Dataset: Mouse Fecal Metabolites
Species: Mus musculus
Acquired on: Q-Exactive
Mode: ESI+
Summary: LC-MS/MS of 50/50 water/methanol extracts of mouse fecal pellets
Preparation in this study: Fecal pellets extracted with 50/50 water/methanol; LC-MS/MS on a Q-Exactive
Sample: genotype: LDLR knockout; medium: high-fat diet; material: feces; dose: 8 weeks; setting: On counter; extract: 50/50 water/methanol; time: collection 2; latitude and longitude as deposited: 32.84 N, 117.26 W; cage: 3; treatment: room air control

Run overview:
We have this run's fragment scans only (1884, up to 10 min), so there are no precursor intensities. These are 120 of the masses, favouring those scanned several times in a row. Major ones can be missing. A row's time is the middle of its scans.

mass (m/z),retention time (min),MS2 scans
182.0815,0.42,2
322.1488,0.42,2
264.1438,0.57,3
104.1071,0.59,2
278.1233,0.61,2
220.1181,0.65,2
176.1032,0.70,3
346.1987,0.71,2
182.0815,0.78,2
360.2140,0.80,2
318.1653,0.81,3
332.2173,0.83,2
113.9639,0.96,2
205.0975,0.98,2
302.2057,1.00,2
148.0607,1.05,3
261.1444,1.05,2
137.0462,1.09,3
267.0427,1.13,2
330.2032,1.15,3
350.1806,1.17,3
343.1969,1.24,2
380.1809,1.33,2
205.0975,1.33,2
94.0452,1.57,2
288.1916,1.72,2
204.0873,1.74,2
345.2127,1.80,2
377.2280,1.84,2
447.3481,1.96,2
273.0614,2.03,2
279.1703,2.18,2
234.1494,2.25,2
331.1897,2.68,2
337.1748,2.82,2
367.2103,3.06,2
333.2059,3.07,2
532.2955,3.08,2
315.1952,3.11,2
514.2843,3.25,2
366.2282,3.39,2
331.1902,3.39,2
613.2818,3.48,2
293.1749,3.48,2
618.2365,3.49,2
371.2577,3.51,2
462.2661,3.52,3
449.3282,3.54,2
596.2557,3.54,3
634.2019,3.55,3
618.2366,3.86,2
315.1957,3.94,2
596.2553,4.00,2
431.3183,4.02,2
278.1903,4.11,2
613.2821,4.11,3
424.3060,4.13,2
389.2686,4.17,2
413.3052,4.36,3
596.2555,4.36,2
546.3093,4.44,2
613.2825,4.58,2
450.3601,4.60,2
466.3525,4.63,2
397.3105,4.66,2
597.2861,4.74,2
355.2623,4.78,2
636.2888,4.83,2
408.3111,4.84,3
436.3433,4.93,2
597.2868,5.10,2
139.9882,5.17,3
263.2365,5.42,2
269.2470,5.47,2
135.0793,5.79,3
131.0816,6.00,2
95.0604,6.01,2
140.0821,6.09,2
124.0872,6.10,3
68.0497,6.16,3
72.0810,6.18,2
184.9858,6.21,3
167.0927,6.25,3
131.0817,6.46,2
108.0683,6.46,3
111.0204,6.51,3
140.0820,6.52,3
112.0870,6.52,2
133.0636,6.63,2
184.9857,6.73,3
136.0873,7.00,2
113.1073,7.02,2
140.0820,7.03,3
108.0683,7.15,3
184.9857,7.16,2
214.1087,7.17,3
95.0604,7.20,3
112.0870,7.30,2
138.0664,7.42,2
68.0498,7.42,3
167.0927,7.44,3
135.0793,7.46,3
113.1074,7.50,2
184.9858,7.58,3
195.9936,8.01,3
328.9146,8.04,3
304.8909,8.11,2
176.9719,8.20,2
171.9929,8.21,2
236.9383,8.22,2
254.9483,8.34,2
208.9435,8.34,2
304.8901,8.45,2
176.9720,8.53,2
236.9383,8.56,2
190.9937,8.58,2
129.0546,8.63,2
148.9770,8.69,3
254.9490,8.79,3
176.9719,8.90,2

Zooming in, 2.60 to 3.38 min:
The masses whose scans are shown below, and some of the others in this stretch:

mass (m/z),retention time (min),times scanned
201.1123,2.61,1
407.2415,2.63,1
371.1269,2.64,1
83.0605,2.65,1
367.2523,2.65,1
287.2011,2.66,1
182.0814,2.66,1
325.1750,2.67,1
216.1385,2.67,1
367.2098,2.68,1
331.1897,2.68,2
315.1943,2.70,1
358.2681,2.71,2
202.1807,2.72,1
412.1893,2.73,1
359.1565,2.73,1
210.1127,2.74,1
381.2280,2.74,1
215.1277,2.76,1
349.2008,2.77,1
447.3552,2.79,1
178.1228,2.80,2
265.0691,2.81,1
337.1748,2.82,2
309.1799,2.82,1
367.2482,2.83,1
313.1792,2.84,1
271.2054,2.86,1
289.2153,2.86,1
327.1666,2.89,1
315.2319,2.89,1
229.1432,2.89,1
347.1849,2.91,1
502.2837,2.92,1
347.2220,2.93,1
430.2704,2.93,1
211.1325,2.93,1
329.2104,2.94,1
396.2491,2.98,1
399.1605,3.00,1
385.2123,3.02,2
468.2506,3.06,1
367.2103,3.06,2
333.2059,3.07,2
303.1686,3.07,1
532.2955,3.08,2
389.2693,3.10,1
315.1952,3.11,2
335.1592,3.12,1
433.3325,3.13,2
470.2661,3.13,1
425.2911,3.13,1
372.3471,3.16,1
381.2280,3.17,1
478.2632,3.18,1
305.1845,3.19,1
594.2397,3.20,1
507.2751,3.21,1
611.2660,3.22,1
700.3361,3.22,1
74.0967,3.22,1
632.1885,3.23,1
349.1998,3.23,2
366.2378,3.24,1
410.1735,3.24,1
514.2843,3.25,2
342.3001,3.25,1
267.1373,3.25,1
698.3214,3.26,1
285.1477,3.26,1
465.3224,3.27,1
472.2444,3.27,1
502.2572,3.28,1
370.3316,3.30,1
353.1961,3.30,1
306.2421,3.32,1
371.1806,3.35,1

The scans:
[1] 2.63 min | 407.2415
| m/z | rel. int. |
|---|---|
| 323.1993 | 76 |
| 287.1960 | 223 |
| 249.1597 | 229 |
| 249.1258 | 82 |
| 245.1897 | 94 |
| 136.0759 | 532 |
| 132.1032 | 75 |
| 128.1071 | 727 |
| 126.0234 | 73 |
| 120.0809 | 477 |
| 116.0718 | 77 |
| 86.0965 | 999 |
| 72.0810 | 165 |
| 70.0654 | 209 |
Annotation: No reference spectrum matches. Formula: undetermined. Low-mass fragments fit 120.0809 C8H10N+, 86.0965 C5H12N+, 72.0810 C4H10N+, 70.0654 C4H8N+. Commonly read as 120.0809 (phenylalanine immonium), 86.0965 (leucine or isoleucine immonium), 70.0654 (proline immonium), though other structures fit.

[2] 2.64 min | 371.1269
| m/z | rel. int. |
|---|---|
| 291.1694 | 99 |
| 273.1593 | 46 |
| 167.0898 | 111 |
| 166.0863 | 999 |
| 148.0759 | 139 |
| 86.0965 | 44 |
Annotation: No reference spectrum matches. Tentative formulas, best first: C16H23N2O6S+ 0.25.

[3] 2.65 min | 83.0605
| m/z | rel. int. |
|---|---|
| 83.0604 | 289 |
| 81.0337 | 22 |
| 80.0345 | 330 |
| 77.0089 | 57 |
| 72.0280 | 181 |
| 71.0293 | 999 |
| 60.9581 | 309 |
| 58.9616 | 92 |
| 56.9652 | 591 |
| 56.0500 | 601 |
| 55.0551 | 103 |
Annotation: The ion is C4H7N2+. This scan alone may not settle the call. Some main peaks are unassigned, so the spectrum may be mixed.

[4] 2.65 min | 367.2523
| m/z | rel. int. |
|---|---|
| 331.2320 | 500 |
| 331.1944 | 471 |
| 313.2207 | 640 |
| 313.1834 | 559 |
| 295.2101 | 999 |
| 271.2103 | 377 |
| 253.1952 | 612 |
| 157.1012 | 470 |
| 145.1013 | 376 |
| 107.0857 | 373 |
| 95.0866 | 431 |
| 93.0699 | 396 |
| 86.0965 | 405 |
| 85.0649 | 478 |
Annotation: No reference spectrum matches. Formula: undetermined. Losses from the precursor: 2 H2O to 331.2320, 3 H2O to 313.2207. Low-mass fragments fit 157.1012 C12H13+, 145.1013 C11H13+, 107.0857 C8H11+, 95.0866 C7H11+, 93.0699 C7H9+, 86.0965 C5H12N+. Commonly read as 86.0965 (leucine or isoleucine immonium), though other structures fit.

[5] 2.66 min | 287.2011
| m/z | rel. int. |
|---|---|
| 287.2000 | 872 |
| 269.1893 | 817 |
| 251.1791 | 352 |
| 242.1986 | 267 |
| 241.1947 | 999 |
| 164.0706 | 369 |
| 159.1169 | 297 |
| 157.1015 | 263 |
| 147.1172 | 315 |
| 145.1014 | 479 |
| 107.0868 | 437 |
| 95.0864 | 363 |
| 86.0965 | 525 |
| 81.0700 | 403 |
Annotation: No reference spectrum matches. Formula: undetermined. Losses from the precursor: 2 H2O to 251.1791, CH2O2 to 241.1947. Low-mass fragments fit 159.1169 C12H15+, 157.1015 C12H13+, 147.1172 C11H15+, 145.1014 C11H13+, 95.0864 C7H11+, 86.0965 C5H12N+, 81.0700 C6H9+. Commonly read as 86.0965 (leucine or isoleucine immonium), though other structures fit.

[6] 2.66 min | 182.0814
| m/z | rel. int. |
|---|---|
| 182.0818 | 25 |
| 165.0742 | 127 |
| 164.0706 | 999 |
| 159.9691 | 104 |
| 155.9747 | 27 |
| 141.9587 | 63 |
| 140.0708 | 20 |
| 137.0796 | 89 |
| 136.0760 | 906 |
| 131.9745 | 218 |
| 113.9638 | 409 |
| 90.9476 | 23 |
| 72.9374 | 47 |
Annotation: Likely formula C9H11NO3 ([M+H]+, ion C9H12NO3+). (p = 0.90).
Peak formulas, by exact mass: 182.0818 C9H12NO3+ (precursor); 164.0706 C9H10NO2+ (loss of H2O); 136.0760 C8H10NO+ (loss of CH2O2)

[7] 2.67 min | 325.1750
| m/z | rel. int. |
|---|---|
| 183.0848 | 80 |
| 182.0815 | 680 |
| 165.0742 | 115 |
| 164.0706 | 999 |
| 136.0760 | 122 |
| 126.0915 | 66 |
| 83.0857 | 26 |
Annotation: Ion formula probably C16H25N2O5+. The call may need more than this one scan. (p = 0.67).
Peak formulas, by exact mass: 182.0815 C9H12NO3+; 164.0706 C9H10NO2+; 136.0760 C8H10NO+; 126.0915 C7H12NO+

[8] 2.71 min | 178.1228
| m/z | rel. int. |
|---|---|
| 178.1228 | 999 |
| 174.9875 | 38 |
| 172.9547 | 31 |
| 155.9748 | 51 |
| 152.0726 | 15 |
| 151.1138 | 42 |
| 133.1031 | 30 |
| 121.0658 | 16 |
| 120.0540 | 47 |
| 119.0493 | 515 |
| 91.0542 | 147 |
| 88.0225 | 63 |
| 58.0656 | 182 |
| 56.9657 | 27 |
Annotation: The ion is C11H16NO+. (p = 1.00).
Chance of each structure for C11H16NO [M]+: (3-formylphenyl)methyl-trimethylazanium, C[N+](C)(C)Cc1cccc(C=O)c1 (0.27); (2-formylphenyl)methyl-trimethylazanium, C[N+](C)(C)Cc1ccccc1C=O (0.27); trimethyl(phenacyl)azanium, C[N+](C)(C)CC(=O)c1ccccc1 (0.16); (4-formylphenyl)methyl-trimethylazanium, C[N+](C)(C)Cc1ccc(C=O)cc1 (0.04); other (0.26)
Peak formulas, by exact mass: 178.1228 C11H16NO+ (precursor); 119.0493 C8H7O+ (loss of C3H9N); 91.0542 C7H7+ (loss of C4H9NO); 58.0656 C3H8N+

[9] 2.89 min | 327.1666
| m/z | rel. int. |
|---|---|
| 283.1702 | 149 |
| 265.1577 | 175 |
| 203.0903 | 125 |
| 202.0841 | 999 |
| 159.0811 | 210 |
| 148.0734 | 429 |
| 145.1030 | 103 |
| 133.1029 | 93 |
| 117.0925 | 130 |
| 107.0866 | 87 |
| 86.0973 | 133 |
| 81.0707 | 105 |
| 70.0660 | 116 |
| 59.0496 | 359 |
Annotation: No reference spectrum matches. Formula: undetermined. Low-mass fragments fit 107.0866 C8H11+, 86.0973 C5H12N+, 81.0707 C6H9+, 70.0660 C4H8N+, 59.0496 C3H7O+.

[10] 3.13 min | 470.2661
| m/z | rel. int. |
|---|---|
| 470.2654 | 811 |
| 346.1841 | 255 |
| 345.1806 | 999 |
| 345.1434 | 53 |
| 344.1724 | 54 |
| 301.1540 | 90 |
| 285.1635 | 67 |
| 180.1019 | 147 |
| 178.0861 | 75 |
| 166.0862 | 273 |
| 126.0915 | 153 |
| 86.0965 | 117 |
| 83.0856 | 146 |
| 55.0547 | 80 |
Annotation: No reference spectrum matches. Formula: undetermined. Low-mass fragments fit 86.0965 C5H12N+, 83.0856 C6H11+, 55.0547 C4H7+.

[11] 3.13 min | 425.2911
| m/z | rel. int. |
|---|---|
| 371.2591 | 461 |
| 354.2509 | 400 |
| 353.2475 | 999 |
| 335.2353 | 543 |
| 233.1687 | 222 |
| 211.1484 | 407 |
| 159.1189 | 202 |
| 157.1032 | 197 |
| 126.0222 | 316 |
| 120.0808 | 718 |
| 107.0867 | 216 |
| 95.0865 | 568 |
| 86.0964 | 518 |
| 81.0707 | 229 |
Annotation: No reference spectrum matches. Formula: undetermined. Losses from the precursor: 3 H2O to 371.2591. Low-mass fragments fit 120.0808 C8H10N+, 95.0865 C7H11+, 86.0964 C5H12N+, 81.0707 C6H9+. Commonly read as 120.0808 (phenylalanine immonium), 86.0964 (leucine or isoleucine immonium), though other structures fit.

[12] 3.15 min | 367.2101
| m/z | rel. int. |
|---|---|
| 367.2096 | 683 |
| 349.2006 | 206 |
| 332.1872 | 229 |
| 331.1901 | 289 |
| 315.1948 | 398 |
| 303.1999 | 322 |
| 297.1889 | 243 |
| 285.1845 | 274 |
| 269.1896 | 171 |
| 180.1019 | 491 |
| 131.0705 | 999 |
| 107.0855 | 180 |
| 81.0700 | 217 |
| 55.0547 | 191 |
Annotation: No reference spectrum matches. Formula: undetermined. Losses from the precursor: H2O to 349.2006, 2 H2O to 331.1901. Low-mass fragments fit 107.0855 C8H11+, 81.0700 C6H9+, 55.0547 C4H7+.

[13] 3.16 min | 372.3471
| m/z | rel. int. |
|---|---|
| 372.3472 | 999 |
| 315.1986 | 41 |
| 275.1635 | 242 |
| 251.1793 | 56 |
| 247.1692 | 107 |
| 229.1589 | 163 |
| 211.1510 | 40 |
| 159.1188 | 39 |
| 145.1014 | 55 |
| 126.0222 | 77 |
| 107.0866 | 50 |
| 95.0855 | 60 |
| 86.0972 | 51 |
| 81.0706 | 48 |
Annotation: Ion formula probably C22H46NO3+. This scan alone may not settle the call.

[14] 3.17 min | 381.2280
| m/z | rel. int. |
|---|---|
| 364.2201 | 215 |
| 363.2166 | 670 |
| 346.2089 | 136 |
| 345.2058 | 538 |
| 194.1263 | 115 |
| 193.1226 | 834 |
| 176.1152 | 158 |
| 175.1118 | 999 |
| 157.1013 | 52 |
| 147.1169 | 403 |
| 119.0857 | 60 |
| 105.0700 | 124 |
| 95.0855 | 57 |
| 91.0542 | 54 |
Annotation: Likely formula C21H32O6 ([M+H]+, ion C21H33O6+). (p = 0.75).
Peak formulas, by exact mass: 363.2166 C21H31O5+ (loss of H2O); 345.2058 C21H29O4+ (loss of 2 H2O); 193.1226 C12H17O2+; 175.1118 C12H15O+; 157.1013 C12H13+; 147.1169 C11H15+; 119.0857 C9H11+; 105.0700 C8H9+; 95.0855 C7H11+; 91.0542 C7H7+

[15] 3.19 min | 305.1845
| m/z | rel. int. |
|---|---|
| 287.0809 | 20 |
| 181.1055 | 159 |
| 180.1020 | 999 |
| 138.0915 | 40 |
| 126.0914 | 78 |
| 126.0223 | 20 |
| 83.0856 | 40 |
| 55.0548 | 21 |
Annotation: Ion formula probably C17H25N2O3+. This scan alone may not settle the call. (p = 0.51).
Peak formulas, by exact mass: 180.1020 C10H14NO2+; 126.0914 C7H12NO+

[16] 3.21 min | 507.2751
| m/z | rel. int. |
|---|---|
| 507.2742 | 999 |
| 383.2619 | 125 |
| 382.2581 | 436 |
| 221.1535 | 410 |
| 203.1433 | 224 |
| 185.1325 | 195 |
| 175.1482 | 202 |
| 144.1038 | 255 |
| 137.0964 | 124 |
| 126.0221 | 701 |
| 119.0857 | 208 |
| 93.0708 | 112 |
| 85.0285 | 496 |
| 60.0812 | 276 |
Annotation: Likely formula C23H42N2O8S ([M+H]+, ion C23H43N2O8S+). (p = 0.78).
Chance of each structure for C23H42N2O8S [M+H]+: C[N+](C)(C)CC(CC(=O)[O-])OC(=O)CCCCCCCC=CCCCC(=O)NCCS(=O)(=O)O (in silico) (0.11); other (0.89)
Peak formulas, by exact mass: 507.2742 C23H43N2O8S+ (precursor); 382.2581 C21H36NO5+; 221.1535 C14H21O2+; 203.1433 C14H19O+; 185.1325 C14H17+; 175.1482 C13H19+; 137.0964 C9H13O+; 126.0221 C2H8NO3S+; 119.0857 C9H11+; 93.0708 C7H9+; 85.0285 C4H5O2+; 60.0812 C3H10N+

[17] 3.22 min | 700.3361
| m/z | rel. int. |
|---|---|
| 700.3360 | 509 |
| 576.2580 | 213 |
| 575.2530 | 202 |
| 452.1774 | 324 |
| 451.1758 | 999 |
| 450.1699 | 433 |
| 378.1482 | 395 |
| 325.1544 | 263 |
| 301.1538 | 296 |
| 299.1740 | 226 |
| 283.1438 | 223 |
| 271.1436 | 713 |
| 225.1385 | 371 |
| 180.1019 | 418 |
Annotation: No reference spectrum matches. Formula: undetermined.

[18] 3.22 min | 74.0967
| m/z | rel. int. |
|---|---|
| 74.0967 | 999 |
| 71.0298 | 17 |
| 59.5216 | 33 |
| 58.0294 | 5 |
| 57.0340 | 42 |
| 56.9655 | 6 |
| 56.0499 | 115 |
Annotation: Ion formula probably C4H12N+. This scan alone may not settle the call.

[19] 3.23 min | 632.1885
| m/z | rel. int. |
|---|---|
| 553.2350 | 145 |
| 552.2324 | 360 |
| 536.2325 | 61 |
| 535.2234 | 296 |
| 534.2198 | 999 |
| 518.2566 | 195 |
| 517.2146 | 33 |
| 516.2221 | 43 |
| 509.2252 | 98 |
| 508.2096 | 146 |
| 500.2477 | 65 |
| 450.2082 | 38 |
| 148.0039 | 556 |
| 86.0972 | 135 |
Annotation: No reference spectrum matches. Formula: undetermined. Losses from the precursor: SO3 to 552.2324. Low-mass fragments fit 86.0972 C5H12N+.

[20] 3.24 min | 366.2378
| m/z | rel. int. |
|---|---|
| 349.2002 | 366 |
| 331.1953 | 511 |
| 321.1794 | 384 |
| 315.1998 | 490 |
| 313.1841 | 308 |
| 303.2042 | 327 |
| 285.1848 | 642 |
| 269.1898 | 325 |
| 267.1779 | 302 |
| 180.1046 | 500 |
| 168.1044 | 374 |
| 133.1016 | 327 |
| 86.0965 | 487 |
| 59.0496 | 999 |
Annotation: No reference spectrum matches. Formula: undetermined. Losses from the precursor: C2H7N to 321.1794. Low-mass fragments fit 133.1016 C10H13+, 86.0965 C5H12N+, 59.0496 C3H7O+. Commonly read as 86.0965 (leucine or isoleucine immonium), though other structures fit.

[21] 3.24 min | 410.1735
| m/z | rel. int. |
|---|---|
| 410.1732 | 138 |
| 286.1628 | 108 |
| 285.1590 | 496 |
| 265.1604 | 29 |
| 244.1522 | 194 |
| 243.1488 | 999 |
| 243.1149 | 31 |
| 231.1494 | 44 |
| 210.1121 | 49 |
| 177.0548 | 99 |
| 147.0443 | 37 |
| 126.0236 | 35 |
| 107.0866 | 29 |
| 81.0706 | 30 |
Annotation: Ion formula probably C19H28N3O5S+. (p = 0.58).
Peak formulas, by exact mass: 410.1732 C19H28N3O5S+ (precursor); 285.1590 C17H21N2O2+; 243.1488 C15H19N2O+; 231.1494 C14H19N2O+; 210.1121 C11H16NO3+; 177.0548 C10H9O3+

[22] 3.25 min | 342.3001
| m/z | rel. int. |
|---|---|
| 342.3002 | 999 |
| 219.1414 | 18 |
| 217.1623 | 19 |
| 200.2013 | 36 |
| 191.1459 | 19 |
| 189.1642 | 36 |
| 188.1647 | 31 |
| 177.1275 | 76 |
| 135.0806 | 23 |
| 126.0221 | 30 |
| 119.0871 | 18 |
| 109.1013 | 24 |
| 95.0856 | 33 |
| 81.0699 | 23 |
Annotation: Ion formula probably C20H40NO3+. (p = 0.73).
Peak formulas, by exact mass: 342.3002 C20H40NO3+ (precursor); 200.2013 C12H26NO+; 188.1647 C10H22NO2+; 177.1275 C12H17O+; 135.0806 C9H11O+; 109.1013 C8H13+; 95.0856 C7H11+; 81.0699 C6H9+

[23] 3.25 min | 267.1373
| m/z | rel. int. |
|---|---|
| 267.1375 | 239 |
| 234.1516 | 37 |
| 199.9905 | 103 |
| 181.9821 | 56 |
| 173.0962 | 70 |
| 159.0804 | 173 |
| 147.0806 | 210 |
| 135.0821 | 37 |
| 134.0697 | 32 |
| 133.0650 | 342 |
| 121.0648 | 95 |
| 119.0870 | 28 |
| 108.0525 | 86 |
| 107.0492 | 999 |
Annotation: Likely formula C18H18O2 ([M+H]+, ion C18H19O2+). (p = 0.78).
Chance of each structure for C18H18O2 [M+H]+: 4b,5,6,10b,11,12-hexahydrochrysene-2,8-diol, Oc1ccc2c(c1)CCC1c3ccc(O)cc3CCC21 (0.08); Oc1ccc2c(c1)CCC1(C2)Cc2ccc(O)cc2C1 (0.05); Oc1ccc2c(c1)CC1(CC2)Cc2ccc(O)cc2C1 (0.04); other (0.83)
Peak formulas, by exact mass: 267.1375 C18H19O2+ (precursor); 173.0962 C12H13O+ (loss of C6H6O); 159.0804 C11H11O+; 147.0806 C10H11O+; 133.0650 C9H9O+; 121.0648 C8H9O+; 107.0492 C7H7O+

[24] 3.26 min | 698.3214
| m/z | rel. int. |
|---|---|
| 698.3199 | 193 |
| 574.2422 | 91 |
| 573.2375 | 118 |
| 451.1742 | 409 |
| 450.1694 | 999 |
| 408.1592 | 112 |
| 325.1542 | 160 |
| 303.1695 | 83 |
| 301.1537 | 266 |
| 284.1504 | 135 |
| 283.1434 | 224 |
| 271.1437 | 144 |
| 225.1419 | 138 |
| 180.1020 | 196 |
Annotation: Likely formula C35H47N5O8S ([M+H]+, ion C35H48N5O8S+). (p = 0.85).
Peak formulas, by exact mass: 698.3199 C35H48N5O8S+ (precursor); 574.2422 C33H36NO8+; 573.2375 C28H37N4O7S+; 450.1694 C21H28N3O6S+; 408.1592 C19H26N3O5S+; 303.1695 C17H23N2O3+; 225.1419 C12H21N2S+; 180.1020 C10H14NO2+

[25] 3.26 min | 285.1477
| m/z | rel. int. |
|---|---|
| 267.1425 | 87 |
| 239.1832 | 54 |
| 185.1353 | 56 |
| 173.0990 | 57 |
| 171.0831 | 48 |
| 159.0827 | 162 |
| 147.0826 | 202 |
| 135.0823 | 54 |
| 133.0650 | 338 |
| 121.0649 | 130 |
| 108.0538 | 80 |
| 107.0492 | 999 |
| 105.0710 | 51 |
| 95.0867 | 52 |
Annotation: The ion is C18H21O3+. This scan alone may not settle the call. (p = 0.96).
Chance of each structure: Enterodiol, OCC(Cc1cccc(O)c1)C(CO)Cc1cccc(O)c1 as [M+H-H2O]+ (0.22); 2,3-bis[(4-hydroxyphenyl)methyl]butane-1,4-diol, OCC(Cc1ccc(O)cc1)C(CO)Cc1ccc(O)cc1 as [M+H-H2O]+ (0.05); Oc1cccc(CC2COCC2Cc2cccc(O)c2)c1 as [M+H]+ (0.05); other (0.68)
Peak formulas, by exact mass: 133.0650 C9H9O+; 121.0649 C8H9O+; 107.0492 C7H7O+; 105.0710 C8H9+

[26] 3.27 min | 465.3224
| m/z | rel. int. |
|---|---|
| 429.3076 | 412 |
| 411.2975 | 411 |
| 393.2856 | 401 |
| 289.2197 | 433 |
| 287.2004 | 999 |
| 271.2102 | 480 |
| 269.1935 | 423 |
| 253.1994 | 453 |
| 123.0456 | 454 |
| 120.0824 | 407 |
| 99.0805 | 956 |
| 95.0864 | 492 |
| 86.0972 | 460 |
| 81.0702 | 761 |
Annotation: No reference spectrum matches. Formula: undetermined. Low-mass fragments fit 95.0864 C7H11+, 86.0972 C5H12N+, 81.0702 C6H9+. Commonly read as 86.0972 (leucine or isoleucine immonium), though other structures fit.

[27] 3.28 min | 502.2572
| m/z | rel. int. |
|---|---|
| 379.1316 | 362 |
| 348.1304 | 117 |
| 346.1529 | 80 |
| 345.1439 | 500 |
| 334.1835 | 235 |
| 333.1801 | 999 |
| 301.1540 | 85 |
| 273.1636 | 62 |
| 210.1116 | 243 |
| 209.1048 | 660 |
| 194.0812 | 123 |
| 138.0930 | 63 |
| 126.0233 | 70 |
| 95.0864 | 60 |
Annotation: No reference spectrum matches. Formula: undetermined. Low-mass fragments fit 95.0864 C7H11+.

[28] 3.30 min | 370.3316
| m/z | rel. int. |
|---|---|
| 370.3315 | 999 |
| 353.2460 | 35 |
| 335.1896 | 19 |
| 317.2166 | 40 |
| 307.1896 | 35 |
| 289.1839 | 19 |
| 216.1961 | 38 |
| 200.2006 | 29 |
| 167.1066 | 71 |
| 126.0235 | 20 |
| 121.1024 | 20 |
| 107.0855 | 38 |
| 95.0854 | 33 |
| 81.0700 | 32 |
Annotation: Ion formula probably C22H44NO3+.

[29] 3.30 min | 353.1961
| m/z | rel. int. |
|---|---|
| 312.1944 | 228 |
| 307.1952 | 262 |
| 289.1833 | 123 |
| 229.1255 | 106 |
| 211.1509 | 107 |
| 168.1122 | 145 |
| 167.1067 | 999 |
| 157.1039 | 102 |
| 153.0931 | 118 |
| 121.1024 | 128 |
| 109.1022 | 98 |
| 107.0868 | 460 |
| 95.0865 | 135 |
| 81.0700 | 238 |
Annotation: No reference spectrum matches. Formula: undetermined. Low-mass fragments fit 109.1022 C8H13+, 95.0865 C7H11+, 81.0700 C6H9+.

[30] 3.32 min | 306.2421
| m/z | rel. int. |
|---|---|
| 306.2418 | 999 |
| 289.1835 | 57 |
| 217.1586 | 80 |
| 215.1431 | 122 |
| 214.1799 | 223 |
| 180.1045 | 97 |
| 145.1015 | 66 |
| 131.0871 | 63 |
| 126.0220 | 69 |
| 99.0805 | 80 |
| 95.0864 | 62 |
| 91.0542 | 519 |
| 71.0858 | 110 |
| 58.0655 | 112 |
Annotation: The ion is C19H32NO2+. This scan alone may not settle the call. (p = 0.95).
Peak formulas, by exact mass: 306.2418 C19H32NO2+ (precursor); 217.1586 C15H21O+ (loss of C4H11NO); 214.1799 C12H24NO2+ (loss of C7H8); 145.1015 C11H13+; 99.0805 C6H11O+; 95.0864 C7H11+; 91.0542 C7H7+; 71.0858 C5H11+; 58.0655 C3H8N+

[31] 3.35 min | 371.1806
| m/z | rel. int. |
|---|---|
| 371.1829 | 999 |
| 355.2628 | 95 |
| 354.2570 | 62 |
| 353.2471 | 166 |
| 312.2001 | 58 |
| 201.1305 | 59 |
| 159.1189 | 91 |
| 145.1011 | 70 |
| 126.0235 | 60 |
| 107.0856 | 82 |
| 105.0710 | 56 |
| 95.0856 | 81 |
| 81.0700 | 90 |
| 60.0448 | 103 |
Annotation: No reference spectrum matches. Formula: undetermined. Low-mass fragments fit 145.1011 C11H13+, 107.0856 C8H11+, 105.0710 C8H9+, 95.0856 C7H11+, 81.0700 C6H9+, 60.0448 C2H6NO+.

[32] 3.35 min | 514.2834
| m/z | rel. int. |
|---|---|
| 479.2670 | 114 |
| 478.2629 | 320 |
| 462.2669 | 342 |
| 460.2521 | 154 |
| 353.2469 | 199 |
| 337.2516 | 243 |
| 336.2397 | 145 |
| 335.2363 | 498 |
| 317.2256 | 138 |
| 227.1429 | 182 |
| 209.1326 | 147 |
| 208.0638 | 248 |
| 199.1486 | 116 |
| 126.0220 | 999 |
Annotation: Tentatively 7-oxo-taurodeoxycholate, CC(CCC(=O)NCCS(=O)(=O)O)C1CCC2C3C(=O)CC4CC(O)CCC4(C)C3CC(O)C12C (C26H43NO7S, [M+H]+). (p = 0.51).
Chance of each structure for C26H43NO7S [M+H]+: 7-oxo-taurodeoxycholate, CC(CCC(=O)NCCS(=O)(=O)O)C1CCC2C3C(=O)CC4CC(O)CCC4(C)C3CC(O)C12C (0.51); other (0.49)
Peak formulas, by exact mass: 478.2629 C26H40NO5S+ (loss of 2 H2O); 460.2521 C26H38NO4S+ (loss of 3 H2O); 353.2469 C24H33O2+; 337.2516 C24H33O+; 335.2363 C24H31O+; 317.2256 C24H29+; 227.1429 C16H19O+; 209.1326 C16H17+; 208.0638 C7H14NO4S+; 199.1486 C15H19+; 126.0220 C2H8NO3S+

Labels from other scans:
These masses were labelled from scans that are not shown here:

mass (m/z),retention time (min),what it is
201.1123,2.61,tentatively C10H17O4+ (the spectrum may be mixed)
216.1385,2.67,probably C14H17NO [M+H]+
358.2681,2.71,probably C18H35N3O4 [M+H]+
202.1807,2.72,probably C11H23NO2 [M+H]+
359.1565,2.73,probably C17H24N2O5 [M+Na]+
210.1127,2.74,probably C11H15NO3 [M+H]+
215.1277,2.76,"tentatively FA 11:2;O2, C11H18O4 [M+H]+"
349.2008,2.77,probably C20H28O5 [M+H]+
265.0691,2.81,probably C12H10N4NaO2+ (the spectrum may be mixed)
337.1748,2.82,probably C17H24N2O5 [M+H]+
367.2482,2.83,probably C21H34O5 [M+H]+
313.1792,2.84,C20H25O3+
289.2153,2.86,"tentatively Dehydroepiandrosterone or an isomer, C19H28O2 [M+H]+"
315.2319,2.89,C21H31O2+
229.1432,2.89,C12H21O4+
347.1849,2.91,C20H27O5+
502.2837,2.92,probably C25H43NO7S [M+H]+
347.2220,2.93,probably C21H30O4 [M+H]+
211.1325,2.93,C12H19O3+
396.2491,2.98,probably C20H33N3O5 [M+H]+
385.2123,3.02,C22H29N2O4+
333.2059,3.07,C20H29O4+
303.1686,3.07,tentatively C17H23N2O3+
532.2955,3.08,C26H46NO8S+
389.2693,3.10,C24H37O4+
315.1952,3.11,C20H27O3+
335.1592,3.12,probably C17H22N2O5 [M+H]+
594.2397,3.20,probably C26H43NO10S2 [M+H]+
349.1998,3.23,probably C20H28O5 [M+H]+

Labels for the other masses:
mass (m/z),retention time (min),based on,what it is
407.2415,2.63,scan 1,not assigned
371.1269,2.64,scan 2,not assigned
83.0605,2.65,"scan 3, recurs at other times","probably C4H7N2+ (the spectrum may be mixed) (perhaps background, or a peak's tail)"
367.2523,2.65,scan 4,not assigned
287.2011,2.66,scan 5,not assigned
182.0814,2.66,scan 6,probably C9H11NO3 [M+H]+
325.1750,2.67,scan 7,tentatively C16H25N2O5+
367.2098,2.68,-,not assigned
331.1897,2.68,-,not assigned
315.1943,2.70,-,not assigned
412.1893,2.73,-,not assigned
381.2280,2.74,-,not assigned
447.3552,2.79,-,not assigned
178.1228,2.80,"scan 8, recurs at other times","C11H16NO+ (perhaps background, or a peak's tail)"
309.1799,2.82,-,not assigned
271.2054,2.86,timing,probably [M+H-H2O]+ of the molecule that gives 289.2153 (tentatively Dehydroepiandrosterone or an isomer)
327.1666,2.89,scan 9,not assigned
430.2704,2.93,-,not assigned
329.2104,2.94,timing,probably [M+H-H2O]+ of the molecule that gives 347.2220 (C21H30O4)
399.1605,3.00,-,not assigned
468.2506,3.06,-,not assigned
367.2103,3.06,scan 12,not assigned
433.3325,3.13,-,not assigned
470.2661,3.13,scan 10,not assigned
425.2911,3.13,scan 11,not assigned
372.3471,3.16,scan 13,tentatively C22H46NO3+
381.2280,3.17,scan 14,probably C21H32O6 [M+H]+
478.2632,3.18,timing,probably [M+H-2H2O]+ of the molecule that gives 514.2843 (tentatively 7-oxo-taurodeoxycholate)
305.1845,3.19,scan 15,tentatively C17H25N2O3+
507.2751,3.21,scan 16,probably C23H42N2O8S [M+H]+
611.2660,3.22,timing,probably [M+NH4]+ of the molecule that gives 594.2397 (C26H43NO10S2)
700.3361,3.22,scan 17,not assigned
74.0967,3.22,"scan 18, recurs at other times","tentatively C4H12N+ (perhaps background, or a peak's tail)"
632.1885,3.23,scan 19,not assigned
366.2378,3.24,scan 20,not assigned
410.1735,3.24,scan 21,tentatively C19H28N3O5S+
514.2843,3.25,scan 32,"tentatively 7-oxo-taurodeoxycholate, C26H43NO7S [M+H]+"
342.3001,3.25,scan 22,tentatively C20H40NO3+
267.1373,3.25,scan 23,probably C18H18O2 [M+H]+
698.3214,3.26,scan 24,probably C35H47N5O8S [M+H]+
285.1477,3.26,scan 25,probably C18H21O3+
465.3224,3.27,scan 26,not assigned
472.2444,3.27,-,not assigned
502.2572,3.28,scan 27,not assigned
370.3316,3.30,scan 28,tentatively C22H44NO3+
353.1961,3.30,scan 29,not assigned
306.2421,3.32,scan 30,probably C19H32NO2+
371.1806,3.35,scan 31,not assigned

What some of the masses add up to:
- At 2.86 min, 2 masses probably come from one molecule, tentatively Dehydroepiandrosterone or an isomer (C19H28O2): 289.2153 [M+H]+ and 271.2054 [M+H-H2O]+.
- At 2.93 min, 2 masses probably come from one molecule, C21H30O4: 347.2220 [M+H]+ and 329.2104 [M+H-H2O]+.
- At 3.20 min, 2 masses probably come from one molecule, C26H43NO10S2: 594.2397 [M+H]+ and 611.2660 [M+NH4]+.
- At 3.25 min, 2 masses probably come from one molecule, tentatively 7-oxo-taurodeoxycholate (C26H43NO7S): 514.2843 [M+H]+ and 478.2632 [M+H-2H2O]+.